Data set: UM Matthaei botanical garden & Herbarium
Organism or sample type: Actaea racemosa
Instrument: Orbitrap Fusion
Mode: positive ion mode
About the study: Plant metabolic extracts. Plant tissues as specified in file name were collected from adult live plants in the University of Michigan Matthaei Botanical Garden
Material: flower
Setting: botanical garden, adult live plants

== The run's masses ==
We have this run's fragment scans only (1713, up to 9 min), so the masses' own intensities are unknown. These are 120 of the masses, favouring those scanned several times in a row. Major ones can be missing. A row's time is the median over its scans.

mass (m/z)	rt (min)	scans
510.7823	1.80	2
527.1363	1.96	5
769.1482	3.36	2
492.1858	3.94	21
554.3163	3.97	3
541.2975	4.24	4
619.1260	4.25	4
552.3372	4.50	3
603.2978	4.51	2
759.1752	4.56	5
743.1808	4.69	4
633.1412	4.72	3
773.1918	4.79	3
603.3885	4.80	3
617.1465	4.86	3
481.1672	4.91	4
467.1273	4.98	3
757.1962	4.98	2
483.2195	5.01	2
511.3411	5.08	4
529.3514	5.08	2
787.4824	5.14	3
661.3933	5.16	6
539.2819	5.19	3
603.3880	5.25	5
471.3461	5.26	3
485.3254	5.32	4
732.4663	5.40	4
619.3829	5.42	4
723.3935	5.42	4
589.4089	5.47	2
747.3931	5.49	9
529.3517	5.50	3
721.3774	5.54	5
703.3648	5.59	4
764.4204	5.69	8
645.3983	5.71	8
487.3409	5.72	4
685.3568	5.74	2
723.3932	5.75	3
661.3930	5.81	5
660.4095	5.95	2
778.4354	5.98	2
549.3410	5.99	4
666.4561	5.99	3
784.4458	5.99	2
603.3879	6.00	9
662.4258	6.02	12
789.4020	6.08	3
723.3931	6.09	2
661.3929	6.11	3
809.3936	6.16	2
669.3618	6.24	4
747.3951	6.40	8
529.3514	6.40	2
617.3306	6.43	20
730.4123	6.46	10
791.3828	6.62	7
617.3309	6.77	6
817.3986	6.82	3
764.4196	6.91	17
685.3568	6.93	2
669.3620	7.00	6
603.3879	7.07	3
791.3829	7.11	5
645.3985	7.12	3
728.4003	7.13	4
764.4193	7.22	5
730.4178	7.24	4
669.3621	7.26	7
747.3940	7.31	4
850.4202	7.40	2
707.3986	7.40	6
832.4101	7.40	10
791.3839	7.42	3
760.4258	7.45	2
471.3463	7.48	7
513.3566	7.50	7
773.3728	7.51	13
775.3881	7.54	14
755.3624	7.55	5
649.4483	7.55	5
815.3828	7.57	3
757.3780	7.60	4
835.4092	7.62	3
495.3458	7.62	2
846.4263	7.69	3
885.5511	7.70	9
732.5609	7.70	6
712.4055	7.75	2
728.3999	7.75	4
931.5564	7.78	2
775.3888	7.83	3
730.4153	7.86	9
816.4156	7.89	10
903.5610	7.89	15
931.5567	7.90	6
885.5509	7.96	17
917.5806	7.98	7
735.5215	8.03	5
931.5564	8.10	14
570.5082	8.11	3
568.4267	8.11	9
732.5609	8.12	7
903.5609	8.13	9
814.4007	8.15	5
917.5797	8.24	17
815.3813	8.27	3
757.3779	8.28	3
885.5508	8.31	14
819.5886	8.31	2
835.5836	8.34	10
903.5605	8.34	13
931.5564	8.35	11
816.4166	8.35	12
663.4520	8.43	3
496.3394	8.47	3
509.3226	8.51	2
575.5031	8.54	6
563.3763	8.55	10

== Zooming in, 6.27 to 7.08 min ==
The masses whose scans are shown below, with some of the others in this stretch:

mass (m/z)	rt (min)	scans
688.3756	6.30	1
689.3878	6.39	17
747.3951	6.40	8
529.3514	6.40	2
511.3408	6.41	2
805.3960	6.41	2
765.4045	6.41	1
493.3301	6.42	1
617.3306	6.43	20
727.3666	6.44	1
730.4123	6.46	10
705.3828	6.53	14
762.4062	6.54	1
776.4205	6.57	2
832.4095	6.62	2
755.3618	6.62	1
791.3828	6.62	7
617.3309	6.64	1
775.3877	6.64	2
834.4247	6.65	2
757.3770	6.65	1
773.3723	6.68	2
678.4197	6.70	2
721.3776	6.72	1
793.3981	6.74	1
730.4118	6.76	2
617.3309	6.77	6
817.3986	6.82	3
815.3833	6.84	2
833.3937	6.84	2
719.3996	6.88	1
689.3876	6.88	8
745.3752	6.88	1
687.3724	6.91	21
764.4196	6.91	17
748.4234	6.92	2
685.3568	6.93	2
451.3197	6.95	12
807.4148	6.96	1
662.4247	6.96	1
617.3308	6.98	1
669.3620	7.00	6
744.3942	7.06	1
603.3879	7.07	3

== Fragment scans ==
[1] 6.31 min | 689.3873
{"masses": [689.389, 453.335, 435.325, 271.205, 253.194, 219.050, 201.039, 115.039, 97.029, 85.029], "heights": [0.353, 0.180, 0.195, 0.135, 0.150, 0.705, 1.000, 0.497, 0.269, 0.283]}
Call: Ion formula probably C38H57O11+. (p = 0.51).
Fragment ions:
  m/z 85.029 C4H5O2+
  m/z 97.029 C5H5O2+
  m/z 115.039 C5H7O3+
  m/z 219.050 C8H11O7+
  m/z 253.194 C19H25+
  m/z 271.205 C19H27O+
  m/z 435.325 C30H43O2+
  m/z 453.335 C30H45O3+
  m/z 689.389 C38H57O11+ precursor

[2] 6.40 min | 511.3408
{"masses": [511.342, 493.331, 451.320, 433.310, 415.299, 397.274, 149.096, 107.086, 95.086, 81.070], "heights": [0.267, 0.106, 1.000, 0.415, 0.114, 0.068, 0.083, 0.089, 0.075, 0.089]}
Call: Tentative: alisol F (C30H48O5, [M+Na]+), C1C2OC(C(O)C(C)(C)O)CC(C)C2=C2CC(O)C3C4(C)CCC(=O)C(C)(C)C4CCC3(C)C12C, or a close isomer. Class: Prenol lipids.
Fragment ions:
  m/z 81.070 C6H9+
  m/z 95.086 C7H11+
  m/z 107.086 C8H11+
  m/z 493.331 C30H46NaO4+ (loss of H2O)
  m/z 511.342 C30H48NaO5+ precursor

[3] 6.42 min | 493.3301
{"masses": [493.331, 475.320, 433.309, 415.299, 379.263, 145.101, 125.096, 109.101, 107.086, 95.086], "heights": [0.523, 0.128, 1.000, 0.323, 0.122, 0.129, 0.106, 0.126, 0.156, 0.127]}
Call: Ion formula probably C32H45O4+. (p = 0.82).
Fragment ions:
  m/z 95.086 C7H11+
  m/z 107.086 C8H11+
  m/z 109.101 C8H13+
  m/z 125.096 C8H13O+
  m/z 145.101 C11H13+
  m/z 379.263 C26H35O2+ (loss of C6H10O2)
  m/z 415.299 C30H39O+ (loss of C2H6O3)
  m/z 433.309 C30H41O2+ (loss of C2H4O2)
  m/z 475.320 C32H43O3+ (loss of H2O)
  m/z 493.331 C32H45O4+ precursor

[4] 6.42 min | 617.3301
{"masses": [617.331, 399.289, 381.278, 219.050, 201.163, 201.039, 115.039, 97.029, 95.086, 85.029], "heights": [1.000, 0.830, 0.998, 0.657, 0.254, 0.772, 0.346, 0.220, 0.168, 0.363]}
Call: Ion formula probably C34H49O10+. (p = 0.67).
Fragment ions:
  m/z 85.029 C4H5O2+
  m/z 95.086 C7H11+
  m/z 97.029 C5H5O2+
  m/z 115.039 C5H7O3+
  m/z 201.163 C15H21+
  m/z 219.050 C8H11O7+
  m/z 381.278 C26H37O2+
  m/z 399.289 C26H39O3+
  m/z 617.331 C34H49O10+ precursor

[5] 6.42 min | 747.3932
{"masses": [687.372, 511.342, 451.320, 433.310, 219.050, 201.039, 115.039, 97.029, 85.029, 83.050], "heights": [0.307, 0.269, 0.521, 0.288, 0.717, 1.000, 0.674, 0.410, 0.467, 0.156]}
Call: Ion C40H59O13+, likely [M+H]+ of C40H58O13; structure open. (p = 0.91). Likely class: Steroids and steroid derivatives.
Fragment ions:
  m/z 83.050 C5H7O+
  m/z 85.029 C4H5O2+
  m/z 97.029 C5H5O2+
  m/z 115.039 C5H7O3+
  m/z 219.050 C8H11O7+
  m/z 433.310 C30H41O2+
  m/z 451.320 C30H43O3+
  m/z 511.342 C32H47O5+
  m/z 687.372 C38H55O11+ (loss of C2H4O2)

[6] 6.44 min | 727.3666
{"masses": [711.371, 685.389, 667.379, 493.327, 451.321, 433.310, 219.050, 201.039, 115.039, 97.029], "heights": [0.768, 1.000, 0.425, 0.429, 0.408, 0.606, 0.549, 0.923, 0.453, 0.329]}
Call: Ion formula probably C38H56NaO12+. Another ion of the same compound would help confirm this. (p = 0.75).
Fragment ions:
  m/z 97.029 C5H5O2+
  m/z 115.039 C5H7O3+
  m/z 219.050 C8H11O7+
  m/z 493.327 C30H46NaO4+

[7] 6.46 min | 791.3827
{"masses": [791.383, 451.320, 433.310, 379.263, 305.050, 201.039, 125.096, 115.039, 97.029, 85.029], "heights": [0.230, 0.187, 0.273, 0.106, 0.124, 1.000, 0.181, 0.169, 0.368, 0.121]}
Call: Ion formula probably C39H60NaO15+. Another ion of the same compound would help confirm this. (p = 0.77).
Fragment ions:
  m/z 85.029 C4H5O2+
  m/z 97.029 C5H5O2+
  m/z 115.039 C5H7O3+
  m/z 125.096 C8H13O+
  m/z 305.050 C11H13O10+
  m/z 791.383 C39H60NaO15+ precursor

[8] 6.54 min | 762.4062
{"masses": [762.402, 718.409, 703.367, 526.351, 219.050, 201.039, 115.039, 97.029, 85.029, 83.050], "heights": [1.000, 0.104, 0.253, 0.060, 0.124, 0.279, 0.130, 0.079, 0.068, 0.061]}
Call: Fragments with one fitting formula: 115.039 C5H7O3+, 97.029 C5H5O2+, 85.029 C4H5O2+, 83.050 C5H7O+.

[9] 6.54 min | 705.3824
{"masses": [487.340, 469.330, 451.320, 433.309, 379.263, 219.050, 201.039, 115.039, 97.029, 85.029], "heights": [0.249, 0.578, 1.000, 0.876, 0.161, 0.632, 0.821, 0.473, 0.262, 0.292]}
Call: Ion C38H57O12+, likely [M+H]+ of C38H56O12; structure open. (p = 0.72).
Fragment ions:
  m/z 85.029 C4H5O2+
  m/z 97.029 C5H5O2+
  m/z 115.039 C5H7O3+
  m/z 219.050 C8H11O7+
  m/z 379.263 C26H35O2+
  m/z 433.309 C30H41O2+
  m/z 451.320 C30H43O3+
  m/z 469.330 C30H45O4+
  m/z 487.340 C30H47O5+

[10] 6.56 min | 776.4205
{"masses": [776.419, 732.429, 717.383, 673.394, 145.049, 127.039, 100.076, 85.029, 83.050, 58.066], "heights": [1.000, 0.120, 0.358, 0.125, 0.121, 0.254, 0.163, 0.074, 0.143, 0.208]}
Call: Ion formula probably C39H63NNaO13+. Another ion of the same compound would help confirm this. (p = 0.70).
Fragment ions:
  m/z 58.066 C3H8N+
  m/z 83.050 C5H7O+
  m/z 85.029 C4H5O2+
  m/z 100.076 C5H10NO+
  m/z 127.039 C6H7O3+
  m/z 145.049 C6H9O4+
  m/z 732.429 C38H63NNaO11+ (loss of CO2)
  m/z 776.419 C39H63NNaO13+ precursor

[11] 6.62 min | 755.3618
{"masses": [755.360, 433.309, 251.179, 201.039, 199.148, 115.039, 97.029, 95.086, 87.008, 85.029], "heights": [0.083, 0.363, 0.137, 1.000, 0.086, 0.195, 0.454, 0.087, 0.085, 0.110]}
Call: Formula candidates: C41H55O13+ 0.37; C34H60O16P+ 0.27. Fragments with one fitting formula: 115.039 C5H7O3+, 97.029 C5H5O2+, 95.086 C7H11+, 87.008 C3H3O3+, 85.029 C4H5O2+.

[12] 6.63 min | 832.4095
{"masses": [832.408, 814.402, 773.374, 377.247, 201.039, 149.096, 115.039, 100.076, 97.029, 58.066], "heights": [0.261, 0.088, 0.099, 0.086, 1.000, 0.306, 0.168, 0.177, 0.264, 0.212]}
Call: Ion formula probably C43H62NO15+. (p = 0.67).
Fragment ions:
  m/z 58.066 C3H8N+
  m/z 97.029 C5H5O2+
  m/z 100.076 C5H10NO+
  m/z 115.039 C5H7O3+
  m/z 149.096 C10H13O+
  m/z 377.247 C26H33O2+
  m/z 773.374 C41H57O14+ (loss of C2H5NO)
  m/z 814.402 C43H60NO14+ (loss of H2O)
  m/z 832.408 C43H62NO15+ precursor

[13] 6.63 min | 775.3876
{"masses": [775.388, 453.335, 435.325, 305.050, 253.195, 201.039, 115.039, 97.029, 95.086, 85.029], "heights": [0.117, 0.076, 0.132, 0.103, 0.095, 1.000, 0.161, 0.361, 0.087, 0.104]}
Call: Fragments with one fitting formula: 115.039 C5H7O3+, 97.029 C5H5O2+, 95.086 C7H11+, 85.029 C4H5O2+.

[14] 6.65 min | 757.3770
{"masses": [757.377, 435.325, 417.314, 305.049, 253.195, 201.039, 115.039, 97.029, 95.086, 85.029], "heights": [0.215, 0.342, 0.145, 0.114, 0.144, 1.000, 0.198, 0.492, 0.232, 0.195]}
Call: Formula candidates: C41H57O13+ 0.28; C34H62O16P+ 0.27. Fragments with one fitting formula: 115.039 C5H7O3+, 97.029 C5H5O2+, 95.086 C7H11+, 85.029 C4H5O2+.

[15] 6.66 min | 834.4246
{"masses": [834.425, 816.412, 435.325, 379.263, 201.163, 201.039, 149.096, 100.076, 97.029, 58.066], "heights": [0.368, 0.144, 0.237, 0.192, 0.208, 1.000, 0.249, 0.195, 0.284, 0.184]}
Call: Ion formula probably C41H65NNaO15+. Another ion of the same compound would help confirm this. (p = 0.73).
Fragment ions:
  m/z 58.066 C3H8N+
  m/z 97.029 C5H5O2+
  m/z 100.076 C5H10NO+
  m/z 149.096 C10H13O+
  m/z 201.163 C15H21+
  m/z 816.412 C41H63NNaO14+ (loss of H2O)
  m/z 834.425 C41H65NNaO15+ precursor

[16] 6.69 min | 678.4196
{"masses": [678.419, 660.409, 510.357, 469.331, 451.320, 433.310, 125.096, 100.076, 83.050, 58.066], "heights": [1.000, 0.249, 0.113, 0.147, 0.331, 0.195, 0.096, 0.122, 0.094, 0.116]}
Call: Ion formula probably C37H60NO10+. (p = 0.84).
Fragment ions:
  m/z 58.066 C3H8N+
  m/z 83.050 C5H7O+
  m/z 100.076 C5H10NO+
  m/z 125.096 C8H13O+
  m/z 451.320 C30H43O3+
  m/z 469.331 C30H45O4+
  m/z 510.357 C32H48NO4+ (loss of C5H12O6)
  m/z 660.409 C37H58NO9+ (loss of H2O)
  m/z 678.419 C37H60NO10+ precursor

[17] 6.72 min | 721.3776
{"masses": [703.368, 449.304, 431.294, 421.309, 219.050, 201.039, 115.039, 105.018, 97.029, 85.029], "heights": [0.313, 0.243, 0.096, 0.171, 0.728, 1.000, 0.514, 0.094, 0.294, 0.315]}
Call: Ion formula probably C38H57O13+. (p = 0.64).
Fragment ions:
  m/z 85.029 C4H5O2+
  m/z 97.029 C5H5O2+
  m/z 105.018 C3H5O4+
  m/z 115.039 C5H7O3+
  m/z 219.050 C8H11O7+
  m/z 421.309 C29H41O2+
  m/z 431.294 C30H39O2+
  m/z 449.304 C30H41O3+
  m/z 703.368 C38H55O12+ (loss of H2O)

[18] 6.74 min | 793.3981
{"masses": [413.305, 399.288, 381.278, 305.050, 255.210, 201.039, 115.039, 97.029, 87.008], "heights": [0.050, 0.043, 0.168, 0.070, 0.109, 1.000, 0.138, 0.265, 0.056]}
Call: Ion formula probably C41H61O15+. Another ion of the same compound would help confirm this. (p = 0.51).
Fragment ions:
  m/z 87.008 C3H3O3+
  m/z 97.029 C5H5O2+
  m/z 115.039 C5H7O3+
  m/z 255.210 C19H27+
  m/z 305.050 C11H13O10+
  m/z 381.278 C26H37O2+
  m/z 399.288 C26H39O3+
  m/z 413.305 C27H41O3+

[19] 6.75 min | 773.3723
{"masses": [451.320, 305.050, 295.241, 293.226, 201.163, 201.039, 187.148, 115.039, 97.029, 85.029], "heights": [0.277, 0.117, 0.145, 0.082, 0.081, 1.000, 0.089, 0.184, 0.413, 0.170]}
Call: Ion formula probably C39H58NaO14+. Another ion of the same compound would help confirm this. (p = 0.69).
Fragment ions:
  m/z 85.029 C4H5O2+
  m/z 97.029 C5H5O2+
  m/z 115.039 C5H7O3+
  m/z 201.163 C15H21+
  m/z 305.050 C11H13O10+

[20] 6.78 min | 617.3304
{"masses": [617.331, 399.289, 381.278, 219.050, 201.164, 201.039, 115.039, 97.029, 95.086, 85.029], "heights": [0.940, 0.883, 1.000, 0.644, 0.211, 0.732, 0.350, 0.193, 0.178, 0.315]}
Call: Ion formula probably C34H49O10+. (p = 0.67).
Fragment ions:
  m/z 85.029 C4H5O2+
  m/z 95.086 C7H11+
  m/z 97.029 C5H5O2+
  m/z 115.039 C5H7O3+
  m/z 201.164 C15H21+
  m/z 219.050 C8H11O7+
  m/z 381.278 C26H37O2+
  m/z 399.289 C26H39O3+
  m/z 617.331 C34H49O10+ precursor

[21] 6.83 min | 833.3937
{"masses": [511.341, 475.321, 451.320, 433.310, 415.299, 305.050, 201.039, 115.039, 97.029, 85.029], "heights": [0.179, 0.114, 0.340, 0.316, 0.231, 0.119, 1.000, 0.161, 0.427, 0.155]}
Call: Ion C43H61O16+, likely [M+H]+ of C43H60O16; structure open. (p = 0.84).
Fragment ions:
  m/z 85.029 C4H5O2+
  m/z 97.029 C5H5O2+
  m/z 115.039 C5H7O3+
  m/z 305.050 C11H13O10+
  m/z 415.299 C30H39O+
  m/z 433.310 C30H41O2+
  m/z 451.320 C30H43O3+
  m/z 475.321 C32H43O3+
  m/z 511.341 C32H47O5+

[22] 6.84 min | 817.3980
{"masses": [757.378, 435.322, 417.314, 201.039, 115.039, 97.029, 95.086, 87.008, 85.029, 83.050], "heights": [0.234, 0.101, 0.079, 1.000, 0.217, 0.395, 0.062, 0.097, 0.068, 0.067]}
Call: Ion C41H62NaO15+, likely [M+Na]+ of C41H62O15; structure open. This scan alone may not settle the call. (p = 0.89).
Fragment ions:
  m/z 83.050 C5H7O+
  m/z 85.029 C4H5O2+
  m/z 87.008 C3H3O3+
  m/z 95.086 C7H11+
  m/z 97.029 C5H5O2+
  m/z 115.039 C5H7O3+
  m/z 435.322 C28H44NaO2+
  m/z 757.378 C39H58NaO13+ (loss of C2H4O2)

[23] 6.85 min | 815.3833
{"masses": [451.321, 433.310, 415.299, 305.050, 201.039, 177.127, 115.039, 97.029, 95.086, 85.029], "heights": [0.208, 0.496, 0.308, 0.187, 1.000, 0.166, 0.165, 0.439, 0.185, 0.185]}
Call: Appears at about the same time as scan 21, and the two masses fit one molecule, C43H60O16, as [M+H]+ there and [M+H-H2O]+ here. That would make the ion C43H59O15+.
Fragment ions:
  m/z 85.029 C4H5O2+
  m/z 95.086 C7H11+
  m/z 97.029 C5H5O2+
  m/z 115.039 C5H7O3+
  m/z 177.127 C12H17O+
  m/z 305.050 C11H13O10+
  m/z 415.299 C30H39O+
  m/z 433.310 C30H41O2+
  m/z 451.321 C30H43O3+

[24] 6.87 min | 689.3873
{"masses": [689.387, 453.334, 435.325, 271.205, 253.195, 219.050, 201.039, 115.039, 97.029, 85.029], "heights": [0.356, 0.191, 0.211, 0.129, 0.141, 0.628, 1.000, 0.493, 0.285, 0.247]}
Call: Ion formula probably C38H57O11+. (p = 0.51).
Fragment ions:
  m/z 85.029 C4H5O2+
  m/z 97.029 C5H5O2+
  m/z 115.039 C5H7O3+
  m/z 219.050 C8H11O7+
  m/z 253.195 C19H25+
  m/z 271.205 C19H27O+
  m/z 435.325 C30H43O2+
  m/z 689.387 C38H57O11+ precursor

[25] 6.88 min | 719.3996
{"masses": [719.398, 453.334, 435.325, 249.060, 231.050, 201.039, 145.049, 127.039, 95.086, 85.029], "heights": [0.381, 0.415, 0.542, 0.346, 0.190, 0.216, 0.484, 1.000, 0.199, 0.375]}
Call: Composition C39H59O12+; not identified further. (p = 0.91).
Fragment ions:
  m/z 85.029 C4H5O2+
  m/z 95.086 C7H11+
  m/z 127.039 C6H7O3+
  m/z 145.049 C6H9O4+
  m/z 231.050 C9H11O7+
  m/z 249.060 C9H13O8+
  m/z 435.325 C30H43O2+
  m/z 453.334 C30H45O3+
  m/z 719.398 C39H59O12+ precursor

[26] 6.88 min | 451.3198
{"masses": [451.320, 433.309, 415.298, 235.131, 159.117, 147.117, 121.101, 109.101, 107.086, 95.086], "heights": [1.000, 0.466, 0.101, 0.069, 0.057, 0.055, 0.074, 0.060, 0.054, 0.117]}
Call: Composition C30H43O3+; not identified further. (p = 0.99).
Fragment ions:
  m/z 95.086 C7H11+
  m/z 107.086 C8H11+
  m/z 109.101 C8H13+
  m/z 147.117 C11H15+
  m/z 415.298 C30H39O+ (loss of 2 H2O)
  m/z 433.309 C30H41O2+ (loss of H2O)
  m/z 451.320 C30H43O3+ precursor

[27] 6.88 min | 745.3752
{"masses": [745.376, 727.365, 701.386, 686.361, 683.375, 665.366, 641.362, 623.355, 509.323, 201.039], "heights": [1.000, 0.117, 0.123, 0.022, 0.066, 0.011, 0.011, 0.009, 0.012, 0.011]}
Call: Formula candidates: C44H54FO9+ 0.49; C47H53O8+ 0.35. Neutral losses: H2O to 727.365, CO2 to 701.386.

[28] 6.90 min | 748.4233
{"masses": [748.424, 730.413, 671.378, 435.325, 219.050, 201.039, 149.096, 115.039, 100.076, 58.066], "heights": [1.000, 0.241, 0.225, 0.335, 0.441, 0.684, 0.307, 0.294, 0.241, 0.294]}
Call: Formula candidates: C47H58NO7+ 0.50; C38H63NNaO12+ 0.24; C40H62NO12+ 0.21. Top candidate: [M+H]+ of C47H57NO7. If C47H58NO7+: peaks explained: 730.413 C47H56NO6+, 435.325 C30H43O2+, 219.050 C8H11O7+, 149.096 C10H13O+, 115.039 C5H7O3+, 100.076 C5H10NO+, 58.066 C3H8N+. Neutral losses: H2O to 730.413.

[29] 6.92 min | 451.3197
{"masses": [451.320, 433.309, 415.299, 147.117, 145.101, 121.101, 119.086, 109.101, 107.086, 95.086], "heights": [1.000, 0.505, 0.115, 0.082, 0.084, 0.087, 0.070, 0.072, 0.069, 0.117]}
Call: Level 3: related to the [M+H-H2O]+ ion of Maslinic acid, CC1(C)CCC2(C(=O)O)CCC3(C)C(=CCC4C5(C)CC(O)C(O)C(C)(C)C5CCC43C)C2C1, with -H4 (-4.0313 Da). That gives C30H43O3+. Treat the relationship as a lead only.
Fragment ions:
  m/z 95.086 C7H11+
  m/z 107.086 C8H11+
  m/z 109.101 C8H13+
  m/z 119.086 C9H11+
  m/z 145.101 C11H13+
  m/z 147.117 C11H15+
  m/z 433.309 C30H41O2+ (loss of H2O)
  m/z 451.320 C30H43O3+ precursor

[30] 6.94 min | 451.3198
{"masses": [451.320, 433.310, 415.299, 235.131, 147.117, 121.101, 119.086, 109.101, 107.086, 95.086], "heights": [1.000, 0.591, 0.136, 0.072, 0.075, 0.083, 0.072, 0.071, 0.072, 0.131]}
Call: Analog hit: Maslinic acid | CC1(C)CCC2(C(=O)O)CCC3(C)C(=CCC4C5(C)CC(O)C(O)C(C)(C)C5CCC43C)C2C1 | [M+H-H2O]+ | delta -4.0313 | -H4. That gives C30H43O3+. The link is tentative.
Fragment ions:
  m/z 95.086 C7H11+
  m/z 107.086 C8H11+
  m/z 109.101 C8H13+
  m/z 119.086 C9H11+
  m/z 147.117 C11H15+
  m/z 433.310 C30H41O2+ (loss of H2O)
  m/z 451.320 C30H43O3+ precursor

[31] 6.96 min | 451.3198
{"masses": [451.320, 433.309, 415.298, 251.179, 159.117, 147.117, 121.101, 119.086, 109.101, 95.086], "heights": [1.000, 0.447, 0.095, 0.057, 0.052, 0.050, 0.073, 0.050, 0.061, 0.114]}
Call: Composition C30H43O3+; not identified further. (p = 0.99).
Fragment ions:
  m/z 95.086 C7H11+
  m/z 109.101 C8H13+
  m/z 119.086 C9H11+
  m/z 147.117 C11H15+
  m/z 251.179 C19H23+
  m/z 415.298 C30H39O+ (loss of 2 H2O)
  m/z 433.309 C30H41O2+ (loss of H2O)
  m/z 451.320 C30H43O3+ precursor

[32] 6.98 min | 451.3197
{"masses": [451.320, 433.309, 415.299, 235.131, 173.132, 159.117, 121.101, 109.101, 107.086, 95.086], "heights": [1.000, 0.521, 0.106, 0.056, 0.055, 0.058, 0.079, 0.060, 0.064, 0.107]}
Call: Composition C30H43O3+; not identified further. (p = 0.99).
Fragment ions:
  m/z 95.086 C7H11+
  m/z 107.086 C8H11+
  m/z 109.101 C8H13+
  m/z 173.132 C13H17+
  m/z 415.299 C30H39O+ (loss of 2 H2O)
  m/z 433.309 C30H41O2+ (loss of H2O)
  m/z 451.320 C30H43O3+ precursor

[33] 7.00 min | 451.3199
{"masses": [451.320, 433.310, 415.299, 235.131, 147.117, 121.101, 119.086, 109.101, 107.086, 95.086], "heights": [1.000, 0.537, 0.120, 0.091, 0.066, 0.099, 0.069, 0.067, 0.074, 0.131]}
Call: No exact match. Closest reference: Maslinic acid, CC1(C)CCC2(C(=O)O)CCC3(C)C(=CCC4C5(C)CC(O)C(O)C(C)(C)C5CCC43C)C2C1 ([M+H-H2O]+ 455.3520), shifted by -4.0313 (-H4). That gives C30H43O3+. The formula is firmer than the structure.
Fragment ions:
  m/z 95.086 C7H11+
  m/z 107.086 C8H11+
  m/z 109.101 C8H13+
  m/z 119.086 C9H11+
  m/z 147.117 C11H15+
  m/z 433.310 C30H41O2+ (loss of H2O)
  m/z 451.320 C30H43O3+ precursor

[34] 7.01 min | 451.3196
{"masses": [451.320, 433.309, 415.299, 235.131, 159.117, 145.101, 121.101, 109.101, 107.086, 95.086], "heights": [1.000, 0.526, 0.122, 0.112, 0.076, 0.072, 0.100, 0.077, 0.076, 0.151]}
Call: Composition C30H43O3+; not identified further. (p = 0.99).
Fragment ions:
  m/z 95.086 C7H11+
  m/z 107.086 C8H11+
  m/z 109.101 C8H13+
  m/z 145.101 C11H13+
  m/z 415.299 C30H39O+ (loss of 2 H2O)
  m/z 433.309 C30H41O2+ (loss of H2O)
  m/z 451.320 C30H43O3+ precursor

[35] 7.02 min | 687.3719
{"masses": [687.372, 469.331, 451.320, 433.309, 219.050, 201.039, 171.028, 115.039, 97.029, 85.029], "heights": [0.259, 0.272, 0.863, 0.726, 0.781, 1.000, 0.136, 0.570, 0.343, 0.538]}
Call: Ion formula probably C38H55O11+. (p = 0.76).
Fragment ions:
  m/z 85.029 C4H5O2+
  m/z 97.029 C5H5O2+
  m/z 115.039 C5H7O3+
  m/z 171.028 C7H7O5+
  m/z 219.050 C8H11O7+
  m/z 433.309 C30H41O2+
  m/z 451.320 C30H43O3+
  m/z 469.331 C30H45O4+
  m/z 687.372 C38H55O11+ precursor

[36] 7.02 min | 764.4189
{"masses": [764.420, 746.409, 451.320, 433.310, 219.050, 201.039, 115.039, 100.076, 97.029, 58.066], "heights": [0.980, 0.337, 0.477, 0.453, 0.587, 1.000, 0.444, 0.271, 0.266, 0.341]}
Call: Neutral losses: H2O to 746.409. Fragments with one fitting formula: 115.039 C5H7O3+, 100.076 C5H10NO+, 97.029 C5H5O2+, 58.066 C3H8N+.

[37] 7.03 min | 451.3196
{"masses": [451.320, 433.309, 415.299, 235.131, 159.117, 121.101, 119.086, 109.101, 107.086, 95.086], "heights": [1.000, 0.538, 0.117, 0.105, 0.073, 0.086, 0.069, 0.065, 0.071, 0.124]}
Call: Composition C30H43O3+; not identified further. (p = 0.99).
Fragment ions:
  m/z 95.086 C7H11+
  m/z 107.086 C8H11+
  m/z 109.101 C8H13+
  m/z 119.086 C9H11+
  m/z 415.299 C30H39O+ (loss of 2 H2O)
  m/z 433.309 C30H41O2+ (loss of H2O)
  m/z 451.320 C30H43O3+ precursor

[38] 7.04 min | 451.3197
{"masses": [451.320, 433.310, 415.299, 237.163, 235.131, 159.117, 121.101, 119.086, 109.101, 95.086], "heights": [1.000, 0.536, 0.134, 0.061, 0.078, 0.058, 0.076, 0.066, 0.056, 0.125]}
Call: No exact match. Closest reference: Deoxycholic acid, CC(CCC(=O)O)C1CCC2C3CCC4CC(O)CCC4(C)C3CC(O)C12C ([M+H-H2O]+ 375.2894), shifted by +76.0313 (+C6H4). Ion formula C30H43O3+. The link is tentative.
Fragment ions:
  m/z 95.086 C7H11+
  m/z 109.101 C8H13+
  m/z 119.086 C9H11+
  m/z 237.163 C18H21+
  m/z 415.299 C30H39O+ (loss of 2 H2O)
  m/z 433.310 C30H41O2+ (loss of H2O)
  m/z 451.320 C30H43O3+ precursor

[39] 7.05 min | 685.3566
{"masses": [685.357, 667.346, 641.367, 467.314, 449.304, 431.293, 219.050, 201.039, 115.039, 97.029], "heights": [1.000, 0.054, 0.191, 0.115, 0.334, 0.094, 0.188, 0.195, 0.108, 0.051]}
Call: Ion C36H54NaO11+, likely [M+Na]+ of C36H54O11; structure open. (p = 0.75). Likely class: Steroids and steroid derivatives. This scan alone may not settle the call.
Fragment ions:
  m/z 97.029 C5H5O2+
  m/z 115.039 C5H7O3+
  m/z 219.050 C8H11O7+
  m/z 641.367 C35H54NaO9+ (loss of CO2)
  m/z 667.346 C36H52NaO10+ (loss of H2O)
  m/z 685.357 C36H54NaO11+ precursor

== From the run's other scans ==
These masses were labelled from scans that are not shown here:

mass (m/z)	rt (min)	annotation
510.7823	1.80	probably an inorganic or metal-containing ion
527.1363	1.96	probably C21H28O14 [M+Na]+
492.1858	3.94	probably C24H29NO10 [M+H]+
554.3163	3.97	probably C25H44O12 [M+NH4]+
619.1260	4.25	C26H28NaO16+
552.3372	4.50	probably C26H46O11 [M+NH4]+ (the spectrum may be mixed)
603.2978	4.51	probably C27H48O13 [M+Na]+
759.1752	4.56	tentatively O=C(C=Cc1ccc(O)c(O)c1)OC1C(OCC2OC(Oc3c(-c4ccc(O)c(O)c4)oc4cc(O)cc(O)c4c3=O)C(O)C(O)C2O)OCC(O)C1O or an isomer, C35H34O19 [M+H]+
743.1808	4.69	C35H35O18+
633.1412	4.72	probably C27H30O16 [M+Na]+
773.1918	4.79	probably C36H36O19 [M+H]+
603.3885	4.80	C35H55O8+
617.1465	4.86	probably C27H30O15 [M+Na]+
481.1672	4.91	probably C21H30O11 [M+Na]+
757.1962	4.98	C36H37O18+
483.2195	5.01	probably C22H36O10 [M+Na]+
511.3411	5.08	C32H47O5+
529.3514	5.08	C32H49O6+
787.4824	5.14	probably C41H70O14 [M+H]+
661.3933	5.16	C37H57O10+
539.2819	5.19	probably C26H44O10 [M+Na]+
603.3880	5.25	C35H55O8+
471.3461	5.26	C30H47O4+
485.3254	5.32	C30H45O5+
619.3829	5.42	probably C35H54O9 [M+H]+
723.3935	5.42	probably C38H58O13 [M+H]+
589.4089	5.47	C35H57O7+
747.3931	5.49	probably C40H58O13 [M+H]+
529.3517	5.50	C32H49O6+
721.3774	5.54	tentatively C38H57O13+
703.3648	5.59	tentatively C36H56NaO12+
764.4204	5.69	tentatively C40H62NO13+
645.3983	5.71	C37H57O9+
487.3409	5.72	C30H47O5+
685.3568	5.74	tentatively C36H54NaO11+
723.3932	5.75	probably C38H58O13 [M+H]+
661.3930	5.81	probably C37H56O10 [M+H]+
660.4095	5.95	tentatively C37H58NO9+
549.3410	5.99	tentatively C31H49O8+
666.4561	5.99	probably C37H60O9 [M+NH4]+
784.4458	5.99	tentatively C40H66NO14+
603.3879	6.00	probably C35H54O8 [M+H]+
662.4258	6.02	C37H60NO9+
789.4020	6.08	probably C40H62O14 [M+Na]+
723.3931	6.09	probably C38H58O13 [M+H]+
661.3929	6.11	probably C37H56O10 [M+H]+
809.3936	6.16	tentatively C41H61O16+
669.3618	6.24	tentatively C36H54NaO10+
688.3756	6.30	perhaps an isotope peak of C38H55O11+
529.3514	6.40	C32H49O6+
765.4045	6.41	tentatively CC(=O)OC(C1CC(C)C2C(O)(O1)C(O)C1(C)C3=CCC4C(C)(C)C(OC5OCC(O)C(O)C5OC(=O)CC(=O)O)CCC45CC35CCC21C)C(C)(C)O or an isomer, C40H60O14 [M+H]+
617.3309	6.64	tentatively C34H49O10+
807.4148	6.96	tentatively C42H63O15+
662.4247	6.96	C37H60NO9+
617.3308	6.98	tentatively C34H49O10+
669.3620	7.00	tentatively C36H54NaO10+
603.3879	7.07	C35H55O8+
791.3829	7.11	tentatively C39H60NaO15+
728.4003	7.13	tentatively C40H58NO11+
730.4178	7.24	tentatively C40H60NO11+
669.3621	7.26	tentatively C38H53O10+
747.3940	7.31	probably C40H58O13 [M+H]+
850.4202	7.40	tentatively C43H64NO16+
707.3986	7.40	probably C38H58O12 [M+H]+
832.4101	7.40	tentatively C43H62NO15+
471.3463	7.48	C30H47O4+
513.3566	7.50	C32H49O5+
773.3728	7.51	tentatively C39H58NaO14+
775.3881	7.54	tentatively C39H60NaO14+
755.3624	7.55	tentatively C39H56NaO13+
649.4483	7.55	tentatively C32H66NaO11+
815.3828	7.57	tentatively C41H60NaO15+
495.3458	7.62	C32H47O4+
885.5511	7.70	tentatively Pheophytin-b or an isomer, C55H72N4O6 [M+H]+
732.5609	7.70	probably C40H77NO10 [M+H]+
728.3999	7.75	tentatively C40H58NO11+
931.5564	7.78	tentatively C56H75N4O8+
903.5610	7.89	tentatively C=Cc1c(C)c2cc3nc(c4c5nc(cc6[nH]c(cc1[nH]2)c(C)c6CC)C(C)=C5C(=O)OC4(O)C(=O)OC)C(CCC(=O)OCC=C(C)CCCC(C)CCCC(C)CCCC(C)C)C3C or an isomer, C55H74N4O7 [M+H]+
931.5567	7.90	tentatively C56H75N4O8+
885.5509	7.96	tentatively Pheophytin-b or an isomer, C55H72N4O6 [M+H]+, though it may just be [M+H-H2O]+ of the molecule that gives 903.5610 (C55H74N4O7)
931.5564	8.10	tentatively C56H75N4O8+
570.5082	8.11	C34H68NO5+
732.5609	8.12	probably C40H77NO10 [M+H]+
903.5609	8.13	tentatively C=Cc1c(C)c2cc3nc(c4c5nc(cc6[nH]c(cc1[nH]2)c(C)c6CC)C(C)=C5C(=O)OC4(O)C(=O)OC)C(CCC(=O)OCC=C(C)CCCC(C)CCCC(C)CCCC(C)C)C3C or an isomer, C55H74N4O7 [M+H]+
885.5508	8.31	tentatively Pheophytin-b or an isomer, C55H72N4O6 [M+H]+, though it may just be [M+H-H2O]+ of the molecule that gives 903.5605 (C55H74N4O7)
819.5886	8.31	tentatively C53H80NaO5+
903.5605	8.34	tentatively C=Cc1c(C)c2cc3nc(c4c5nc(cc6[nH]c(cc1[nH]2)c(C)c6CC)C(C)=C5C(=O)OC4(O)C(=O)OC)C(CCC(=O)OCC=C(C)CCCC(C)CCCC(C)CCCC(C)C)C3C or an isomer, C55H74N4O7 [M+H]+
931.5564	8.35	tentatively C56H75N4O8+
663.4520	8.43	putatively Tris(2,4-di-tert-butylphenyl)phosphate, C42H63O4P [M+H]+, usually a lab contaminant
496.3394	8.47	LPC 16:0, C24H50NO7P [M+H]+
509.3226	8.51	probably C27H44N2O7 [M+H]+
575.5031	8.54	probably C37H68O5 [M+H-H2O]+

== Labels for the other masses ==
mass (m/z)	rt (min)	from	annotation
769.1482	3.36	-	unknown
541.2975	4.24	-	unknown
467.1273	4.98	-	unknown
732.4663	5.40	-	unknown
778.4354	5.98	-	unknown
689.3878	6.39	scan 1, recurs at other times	tentatively C38H57O11+ (perhaps background, or a peak's tail)
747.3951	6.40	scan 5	probably C40H58O13 [M+H]+
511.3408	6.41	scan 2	tentatively alisol F or an isomer, C30H48O5 [M+Na]+
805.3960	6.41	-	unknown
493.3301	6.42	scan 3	tentatively C32H45O4+
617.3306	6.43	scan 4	tentatively C34H49O10+
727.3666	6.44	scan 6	tentatively C38H56NaO12+
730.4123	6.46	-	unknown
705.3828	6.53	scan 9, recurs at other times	probably C38H56O12 [M+H]+ (perhaps background, or a peak's tail)
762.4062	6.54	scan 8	unknown
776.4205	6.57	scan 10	tentatively C39H63NNaO13+
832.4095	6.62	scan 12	tentatively C43H62NO15+
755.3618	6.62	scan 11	unknown
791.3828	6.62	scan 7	tentatively C39H60NaO15+
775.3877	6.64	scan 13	unknown
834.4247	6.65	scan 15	tentatively C41H65NNaO15+
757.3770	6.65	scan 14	unknown
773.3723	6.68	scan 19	tentatively C39H58NaO14+
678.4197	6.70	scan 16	tentatively C37H60NO10+
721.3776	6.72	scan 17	tentatively C38H57O13+
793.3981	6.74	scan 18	tentatively C41H61O15+
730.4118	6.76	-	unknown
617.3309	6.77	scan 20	tentatively C34H49O10+
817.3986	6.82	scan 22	probably C41H62O15 [M+Na]+
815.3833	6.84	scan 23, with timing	probably [M+H-H2O]+ of the molecule that gives 833.3937 (C43H60O16)
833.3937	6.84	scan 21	probably C43H60O16 [M+H]+
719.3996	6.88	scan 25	C39H59O12+
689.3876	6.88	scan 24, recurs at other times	tentatively C38H57O11+ (perhaps background, or a peak's tail)
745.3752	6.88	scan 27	unknown
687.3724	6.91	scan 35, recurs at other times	tentatively C38H55O11+ (perhaps background, or a peak's tail)
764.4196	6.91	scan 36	unknown
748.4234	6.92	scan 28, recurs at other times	unknown (perhaps background, or a peak's tail)
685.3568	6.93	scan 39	probably C36H54O11 [M+Na]+
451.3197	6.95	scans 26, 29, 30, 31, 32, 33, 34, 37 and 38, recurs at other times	C30H43O3+ (perhaps background, or a peak's tail)
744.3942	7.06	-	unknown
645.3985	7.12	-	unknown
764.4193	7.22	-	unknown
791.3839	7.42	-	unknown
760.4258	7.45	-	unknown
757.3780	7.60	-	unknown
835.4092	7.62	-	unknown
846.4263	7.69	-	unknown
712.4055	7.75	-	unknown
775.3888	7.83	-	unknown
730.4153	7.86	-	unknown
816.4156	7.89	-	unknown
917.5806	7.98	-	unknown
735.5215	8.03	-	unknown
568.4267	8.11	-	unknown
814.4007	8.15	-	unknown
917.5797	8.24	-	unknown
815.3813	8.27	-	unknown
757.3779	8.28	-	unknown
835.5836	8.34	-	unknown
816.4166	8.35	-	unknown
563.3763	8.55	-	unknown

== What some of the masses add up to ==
- At 6.84 min, 2 masses probably come from one molecule, C43H60O16: 833.3937 [M+H]+ and 815.3833 [M+H-H2O]+.